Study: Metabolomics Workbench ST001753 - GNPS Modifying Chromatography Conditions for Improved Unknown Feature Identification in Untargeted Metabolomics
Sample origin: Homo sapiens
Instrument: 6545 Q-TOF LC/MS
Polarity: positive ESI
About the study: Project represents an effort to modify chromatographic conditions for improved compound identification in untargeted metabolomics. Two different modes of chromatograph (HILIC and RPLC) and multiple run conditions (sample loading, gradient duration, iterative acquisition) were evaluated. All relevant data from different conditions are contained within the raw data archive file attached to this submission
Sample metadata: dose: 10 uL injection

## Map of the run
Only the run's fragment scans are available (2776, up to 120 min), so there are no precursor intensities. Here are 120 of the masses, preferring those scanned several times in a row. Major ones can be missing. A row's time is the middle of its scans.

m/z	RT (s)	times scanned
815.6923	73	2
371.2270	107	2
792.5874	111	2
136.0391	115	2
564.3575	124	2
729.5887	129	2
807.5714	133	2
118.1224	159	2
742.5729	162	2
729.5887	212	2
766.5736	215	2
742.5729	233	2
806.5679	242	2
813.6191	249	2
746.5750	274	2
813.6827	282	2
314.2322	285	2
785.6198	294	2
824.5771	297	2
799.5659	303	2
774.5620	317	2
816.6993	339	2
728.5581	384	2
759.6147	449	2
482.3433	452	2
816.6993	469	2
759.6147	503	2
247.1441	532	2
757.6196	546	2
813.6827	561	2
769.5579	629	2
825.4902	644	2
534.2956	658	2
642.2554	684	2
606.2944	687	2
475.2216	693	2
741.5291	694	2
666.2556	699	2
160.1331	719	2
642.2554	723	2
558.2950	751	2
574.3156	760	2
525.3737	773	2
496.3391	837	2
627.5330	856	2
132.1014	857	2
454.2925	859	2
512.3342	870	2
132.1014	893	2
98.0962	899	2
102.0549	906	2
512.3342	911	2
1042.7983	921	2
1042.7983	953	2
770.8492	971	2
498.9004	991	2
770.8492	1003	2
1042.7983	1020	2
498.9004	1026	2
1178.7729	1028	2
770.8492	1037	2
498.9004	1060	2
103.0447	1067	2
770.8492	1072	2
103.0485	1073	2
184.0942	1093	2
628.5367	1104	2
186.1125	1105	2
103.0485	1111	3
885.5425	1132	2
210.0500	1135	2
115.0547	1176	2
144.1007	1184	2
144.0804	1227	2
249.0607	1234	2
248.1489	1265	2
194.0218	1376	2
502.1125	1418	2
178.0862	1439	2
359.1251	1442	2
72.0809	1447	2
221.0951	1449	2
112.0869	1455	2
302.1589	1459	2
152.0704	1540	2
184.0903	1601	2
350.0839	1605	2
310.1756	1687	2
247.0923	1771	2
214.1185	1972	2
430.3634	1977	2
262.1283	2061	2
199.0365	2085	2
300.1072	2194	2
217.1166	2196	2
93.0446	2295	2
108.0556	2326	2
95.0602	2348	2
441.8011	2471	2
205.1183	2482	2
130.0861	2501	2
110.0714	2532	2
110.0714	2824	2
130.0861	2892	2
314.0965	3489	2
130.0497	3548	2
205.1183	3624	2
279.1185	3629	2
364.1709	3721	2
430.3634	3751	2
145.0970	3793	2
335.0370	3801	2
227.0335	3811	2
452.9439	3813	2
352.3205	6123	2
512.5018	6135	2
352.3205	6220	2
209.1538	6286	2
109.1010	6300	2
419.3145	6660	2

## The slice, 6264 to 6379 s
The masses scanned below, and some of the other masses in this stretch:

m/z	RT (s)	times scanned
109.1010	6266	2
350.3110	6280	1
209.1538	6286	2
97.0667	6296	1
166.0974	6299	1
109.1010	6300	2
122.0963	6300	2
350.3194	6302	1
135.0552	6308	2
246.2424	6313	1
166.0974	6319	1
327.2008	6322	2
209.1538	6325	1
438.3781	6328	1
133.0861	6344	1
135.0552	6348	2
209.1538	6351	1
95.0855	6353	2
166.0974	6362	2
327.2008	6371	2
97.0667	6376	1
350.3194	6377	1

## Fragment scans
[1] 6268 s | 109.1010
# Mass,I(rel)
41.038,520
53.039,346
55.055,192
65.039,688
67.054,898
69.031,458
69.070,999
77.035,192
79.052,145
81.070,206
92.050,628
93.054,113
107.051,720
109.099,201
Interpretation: Composition C8H13+; not identified further.
Peaks:
- m/z 41.038 C3H5+
- m/z 53.039 C4H5+
- m/z 55.055 C4H7+
- m/z 65.039 C5H5+
- m/z 67.054 C5H7+
- m/z 69.070 C5H9+
- m/z 81.070 C6H9+

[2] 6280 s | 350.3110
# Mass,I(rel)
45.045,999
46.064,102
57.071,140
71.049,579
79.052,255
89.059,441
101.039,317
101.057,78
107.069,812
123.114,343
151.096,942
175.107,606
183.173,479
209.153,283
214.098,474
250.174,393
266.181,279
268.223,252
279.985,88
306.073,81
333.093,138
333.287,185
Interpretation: Low-mass fragments fit 101.039 C8H5+, 89.059 C4H9O2+, 71.049 C4H7O+. Often a marker: 89.059 (polyethylene glycol unit); isomers are possible.

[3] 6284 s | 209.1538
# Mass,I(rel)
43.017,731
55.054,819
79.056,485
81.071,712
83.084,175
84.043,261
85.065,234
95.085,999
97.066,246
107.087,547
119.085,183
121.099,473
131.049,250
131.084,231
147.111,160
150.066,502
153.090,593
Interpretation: Tentative composition C13H21O2+.
Peaks:
- m/z 43.017 C2H3O+
- m/z 55.054 C4H7+
- m/z 81.071 C6H9+
- m/z 85.065 C5H9O+
- m/z 95.085 C7H11+
- m/z 97.066 C6H9O+
- m/z 119.085 C9H11+
- m/z 131.084 C10H11+
- m/z 153.090 C9H13O2+

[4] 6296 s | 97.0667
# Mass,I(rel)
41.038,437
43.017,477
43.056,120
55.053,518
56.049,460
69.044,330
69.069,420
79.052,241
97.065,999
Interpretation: No annotation.

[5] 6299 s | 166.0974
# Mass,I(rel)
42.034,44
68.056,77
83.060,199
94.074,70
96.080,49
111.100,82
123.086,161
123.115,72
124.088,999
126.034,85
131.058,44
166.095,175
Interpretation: Ion C8H12N3O+, likely [M+H]+ of C8H11N3O; structure open.
Peaks:
- m/z 42.034 C2H4N+
- m/z 83.060 C4H7N2+
- m/z 96.080 C6H10N+
- m/z 124.088 C6H10N3+
Ranked candidates for C8H11N3O [M+H]+:
- 0.04 CC(=O)Nc1ccc(C)c(N)n1 (in silico)
- 0.04 CC(=O)Nc1nc(N)ccc1C (in silico)
- 0.03 CC(=O)Nc1cc(C)cc(N)n1 (in silico)
- 0.89 not listed

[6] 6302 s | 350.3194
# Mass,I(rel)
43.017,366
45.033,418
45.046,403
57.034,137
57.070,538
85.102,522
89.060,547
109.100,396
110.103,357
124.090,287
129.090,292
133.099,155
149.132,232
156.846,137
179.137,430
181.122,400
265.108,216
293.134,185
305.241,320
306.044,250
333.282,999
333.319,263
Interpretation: Low-mass fragments fit 149.132 C11H17+, 89.060 C4H9O2+, 85.102 C6H13+, 57.070 C4H9+, 45.033 C2H5O+. Often a marker: 89.060 (polyethylene glycol unit); isomers are possible.

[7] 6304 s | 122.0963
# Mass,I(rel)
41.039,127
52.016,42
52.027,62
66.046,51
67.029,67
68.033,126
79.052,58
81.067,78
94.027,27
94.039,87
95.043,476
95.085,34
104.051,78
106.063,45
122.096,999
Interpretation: Tentative composition C8H12N+. The call may need more than this one scan.

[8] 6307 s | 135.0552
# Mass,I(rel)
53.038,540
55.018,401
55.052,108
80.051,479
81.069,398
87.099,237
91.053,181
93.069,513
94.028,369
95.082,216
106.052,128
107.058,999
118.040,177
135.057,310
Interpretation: Composition C7H7N2O+; not identified further.

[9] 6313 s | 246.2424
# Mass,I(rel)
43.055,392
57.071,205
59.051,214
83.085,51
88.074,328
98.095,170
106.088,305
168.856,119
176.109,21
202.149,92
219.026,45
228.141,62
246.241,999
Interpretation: Composition C14H32NO2+; not identified further.

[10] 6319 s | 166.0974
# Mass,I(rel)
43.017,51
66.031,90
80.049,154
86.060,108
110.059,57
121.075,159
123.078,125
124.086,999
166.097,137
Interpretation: Mass differences fit C2H2O to 124.086. Low-mass fragments fit 86.060 C4H8NO+, 80.049 C5H6N+, 43.017 C2H3O+.

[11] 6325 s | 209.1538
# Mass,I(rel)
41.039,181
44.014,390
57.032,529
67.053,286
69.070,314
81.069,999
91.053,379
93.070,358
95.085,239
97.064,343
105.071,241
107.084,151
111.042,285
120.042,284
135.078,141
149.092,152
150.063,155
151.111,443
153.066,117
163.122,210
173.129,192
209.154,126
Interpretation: Composition C13H21O2+; not identified further.
Peaks:
- m/z 41.039 C3H5+
- m/z 69.070 C5H9+
- m/z 81.069 C6H9+
- m/z 91.053 C7H7+
- m/z 93.070 C7H9+
- m/z 95.085 C7H11+
- m/z 97.064 C6H9O+
- m/z 151.111 C10H15O+
- m/z 209.154 precursor
Ranked candidates for C13H20O2 [M+H]+:
- 0.12 CC(=O)C=CC12OC1(C)CCCC2(C)C
- 0.08 Carvyl propionate, C=C(C)C1CC=C(C)C(OC(=O)CC)C1
- 0.05 CC1CC=C2C(C)(C)CC(=O)CC2(C)O1
- 0.05 CC1(C)OC1CCC1=CCCC(C=O)C1
- 0.04 1,8(10)-p-Menthadien-9-yl propanoate, C=C(COC(=O)CC)C1CC=C(C)CC1
- 0.66 not listed

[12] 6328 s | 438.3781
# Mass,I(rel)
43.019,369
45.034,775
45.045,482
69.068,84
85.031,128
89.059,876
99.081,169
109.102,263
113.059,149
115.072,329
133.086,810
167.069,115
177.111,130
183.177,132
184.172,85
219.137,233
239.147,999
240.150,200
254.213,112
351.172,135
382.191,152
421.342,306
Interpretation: Tentative composition C23H52NO6+. The call may need more than this one scan.

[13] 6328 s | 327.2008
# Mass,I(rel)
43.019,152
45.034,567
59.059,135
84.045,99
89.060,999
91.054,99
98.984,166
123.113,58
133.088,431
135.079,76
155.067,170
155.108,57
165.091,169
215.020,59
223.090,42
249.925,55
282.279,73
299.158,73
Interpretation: [M+H]+ of C14H30O8; best candidate, uncertain: heptaethylene glycol, OCCOCCOCCOCCOCCOCCOCCO. Class: Organooxygen compounds.
Peaks:
- m/z 45.034 C2H5O+
- m/z 89.060 C4H9O2+
- m/z 91.054 C7H7+
- m/z 165.091 C10H13O2+
Ranked candidates for C14H30O8 [M+H]+:
- 0.58 heptaethylene glycol, OCCOCCOCCOCCOCCOCCOCCO
- 0.42 not listed

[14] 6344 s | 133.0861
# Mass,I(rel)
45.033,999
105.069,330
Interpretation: Tentative composition C6H13O3+.
Peaks:
- m/z 45.033 C2H5O+

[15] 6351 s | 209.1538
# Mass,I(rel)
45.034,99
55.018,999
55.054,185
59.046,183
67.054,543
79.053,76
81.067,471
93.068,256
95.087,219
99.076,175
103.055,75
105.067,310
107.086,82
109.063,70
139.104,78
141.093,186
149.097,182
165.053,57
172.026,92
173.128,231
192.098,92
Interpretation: Composition C13H21O2+; not identified further. Some main peaks are unassigned, so the spectrum may be mixed.

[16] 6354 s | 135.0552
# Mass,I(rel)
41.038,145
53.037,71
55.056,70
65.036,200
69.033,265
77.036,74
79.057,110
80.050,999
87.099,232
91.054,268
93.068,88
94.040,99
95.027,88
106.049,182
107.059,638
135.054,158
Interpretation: Tentative composition C7H7N2O+. The call may need more than this one scan.
Peaks:
- m/z 41.038 C3H5+
- m/z 69.033 C4H5O+
- m/z 80.050 C5H6N+
- m/z 107.059 C6H7N2+
- m/z 135.054 precursor

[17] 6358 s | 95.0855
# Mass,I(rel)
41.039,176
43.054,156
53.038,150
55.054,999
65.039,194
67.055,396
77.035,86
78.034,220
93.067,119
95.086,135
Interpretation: Tentative composition C7H11+. This scan alone may not settle the call.
Peaks:
- m/z 41.039 C3H5+
- m/z 43.054 C3H7+
- m/z 53.038 C4H5+
- m/z 55.054 C4H7+
- m/z 65.039 C5H5+
- m/z 95.086 precursor

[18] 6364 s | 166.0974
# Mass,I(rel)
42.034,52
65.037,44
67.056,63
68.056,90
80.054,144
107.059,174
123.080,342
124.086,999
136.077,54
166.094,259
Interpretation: Ion C8H12N3O+, likely [M+H]+ of C8H11N3O; structure open.
Peaks:
- m/z 42.034 C2H4N+
- m/z 124.086 C6H10N3+

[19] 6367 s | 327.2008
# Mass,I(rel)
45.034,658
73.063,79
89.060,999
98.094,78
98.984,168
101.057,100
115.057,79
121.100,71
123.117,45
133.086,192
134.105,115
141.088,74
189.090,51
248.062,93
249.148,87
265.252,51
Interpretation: [M+H]+ of C14H30O8; best candidate, uncertain: heptaethylene glycol, OCCOCCOCCOCCOCCOCCOCCO. This scan alone may not settle the call.
Peaks:
- m/z 45.034 C2H5O+
- m/z 89.060 C4H9O2+
- m/z 121.100 C9H13+
- m/z 123.117 C9H15+
- m/z 133.086 C6H13O3+
Ranked candidates for C14H30O8 [M+H]+:
- 0.54 heptaethylene glycol, OCCOCCOCCOCCOCCOCCOCCO
- 0.46 not listed

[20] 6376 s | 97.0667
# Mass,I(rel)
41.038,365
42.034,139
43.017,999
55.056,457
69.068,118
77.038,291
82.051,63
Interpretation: Mass differences fit C2H2O to 55.056.

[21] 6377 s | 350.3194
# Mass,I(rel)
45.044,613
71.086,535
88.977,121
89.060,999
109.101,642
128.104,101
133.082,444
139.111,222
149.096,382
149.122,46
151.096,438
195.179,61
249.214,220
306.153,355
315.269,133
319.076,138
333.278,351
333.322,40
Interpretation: Low-mass fragments fit 149.096 C10H13O+, 109.101 C8H13+, 89.060 C4H9O2+. Often a marker: 89.060 (polyethylene glycol unit); isomers are possible.

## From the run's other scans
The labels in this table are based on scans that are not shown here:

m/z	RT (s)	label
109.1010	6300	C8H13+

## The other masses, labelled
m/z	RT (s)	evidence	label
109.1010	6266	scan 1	C8H13+
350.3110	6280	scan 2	unknown
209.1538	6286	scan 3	tentatively C13H21O2+
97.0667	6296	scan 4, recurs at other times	unknown (perhaps background, or a peak's tail)
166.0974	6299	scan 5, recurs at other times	probably C8H11N3O [M+H]+ (perhaps background, or a peak's tail)
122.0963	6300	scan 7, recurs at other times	tentatively C8H12N+ (perhaps background, or a peak's tail)
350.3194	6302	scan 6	unknown
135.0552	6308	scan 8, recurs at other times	probably C7H7N2O+ (perhaps background, or a peak's tail)
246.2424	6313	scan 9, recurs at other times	probably C14H32NO2+ (perhaps background, or a peak's tail)
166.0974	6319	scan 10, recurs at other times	unknown (perhaps background, or a peak's tail)
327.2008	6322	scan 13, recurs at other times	tentatively heptaethylene glycol, C14H30O8 [M+H]+, usually a lab contaminant (perhaps background, or a peak's tail)
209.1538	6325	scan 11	C13H21O2+
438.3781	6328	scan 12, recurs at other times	tentatively C23H52NO6+ (perhaps background, or a peak's tail)
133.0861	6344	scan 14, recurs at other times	tentatively C6H13O3+ (perhaps background, or a peak's tail)
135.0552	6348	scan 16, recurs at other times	tentatively C7H7N2O+ (perhaps background, or a peak's tail)
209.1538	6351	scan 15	probably C13H21O2+ (the spectrum may be mixed)
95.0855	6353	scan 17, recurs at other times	tentatively C7H11+ (perhaps background, or a peak's tail)
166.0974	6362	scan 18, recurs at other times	probably C8H11N3O [M+H]+ (perhaps background, or a peak's tail)
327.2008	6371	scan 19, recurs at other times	tentatively heptaethylene glycol, C14H30O8 [M+H]+, usually a lab contaminant (perhaps background, or a peak's tail)
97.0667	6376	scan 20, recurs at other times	unknown (perhaps background, or a peak's tail)
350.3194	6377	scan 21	unknown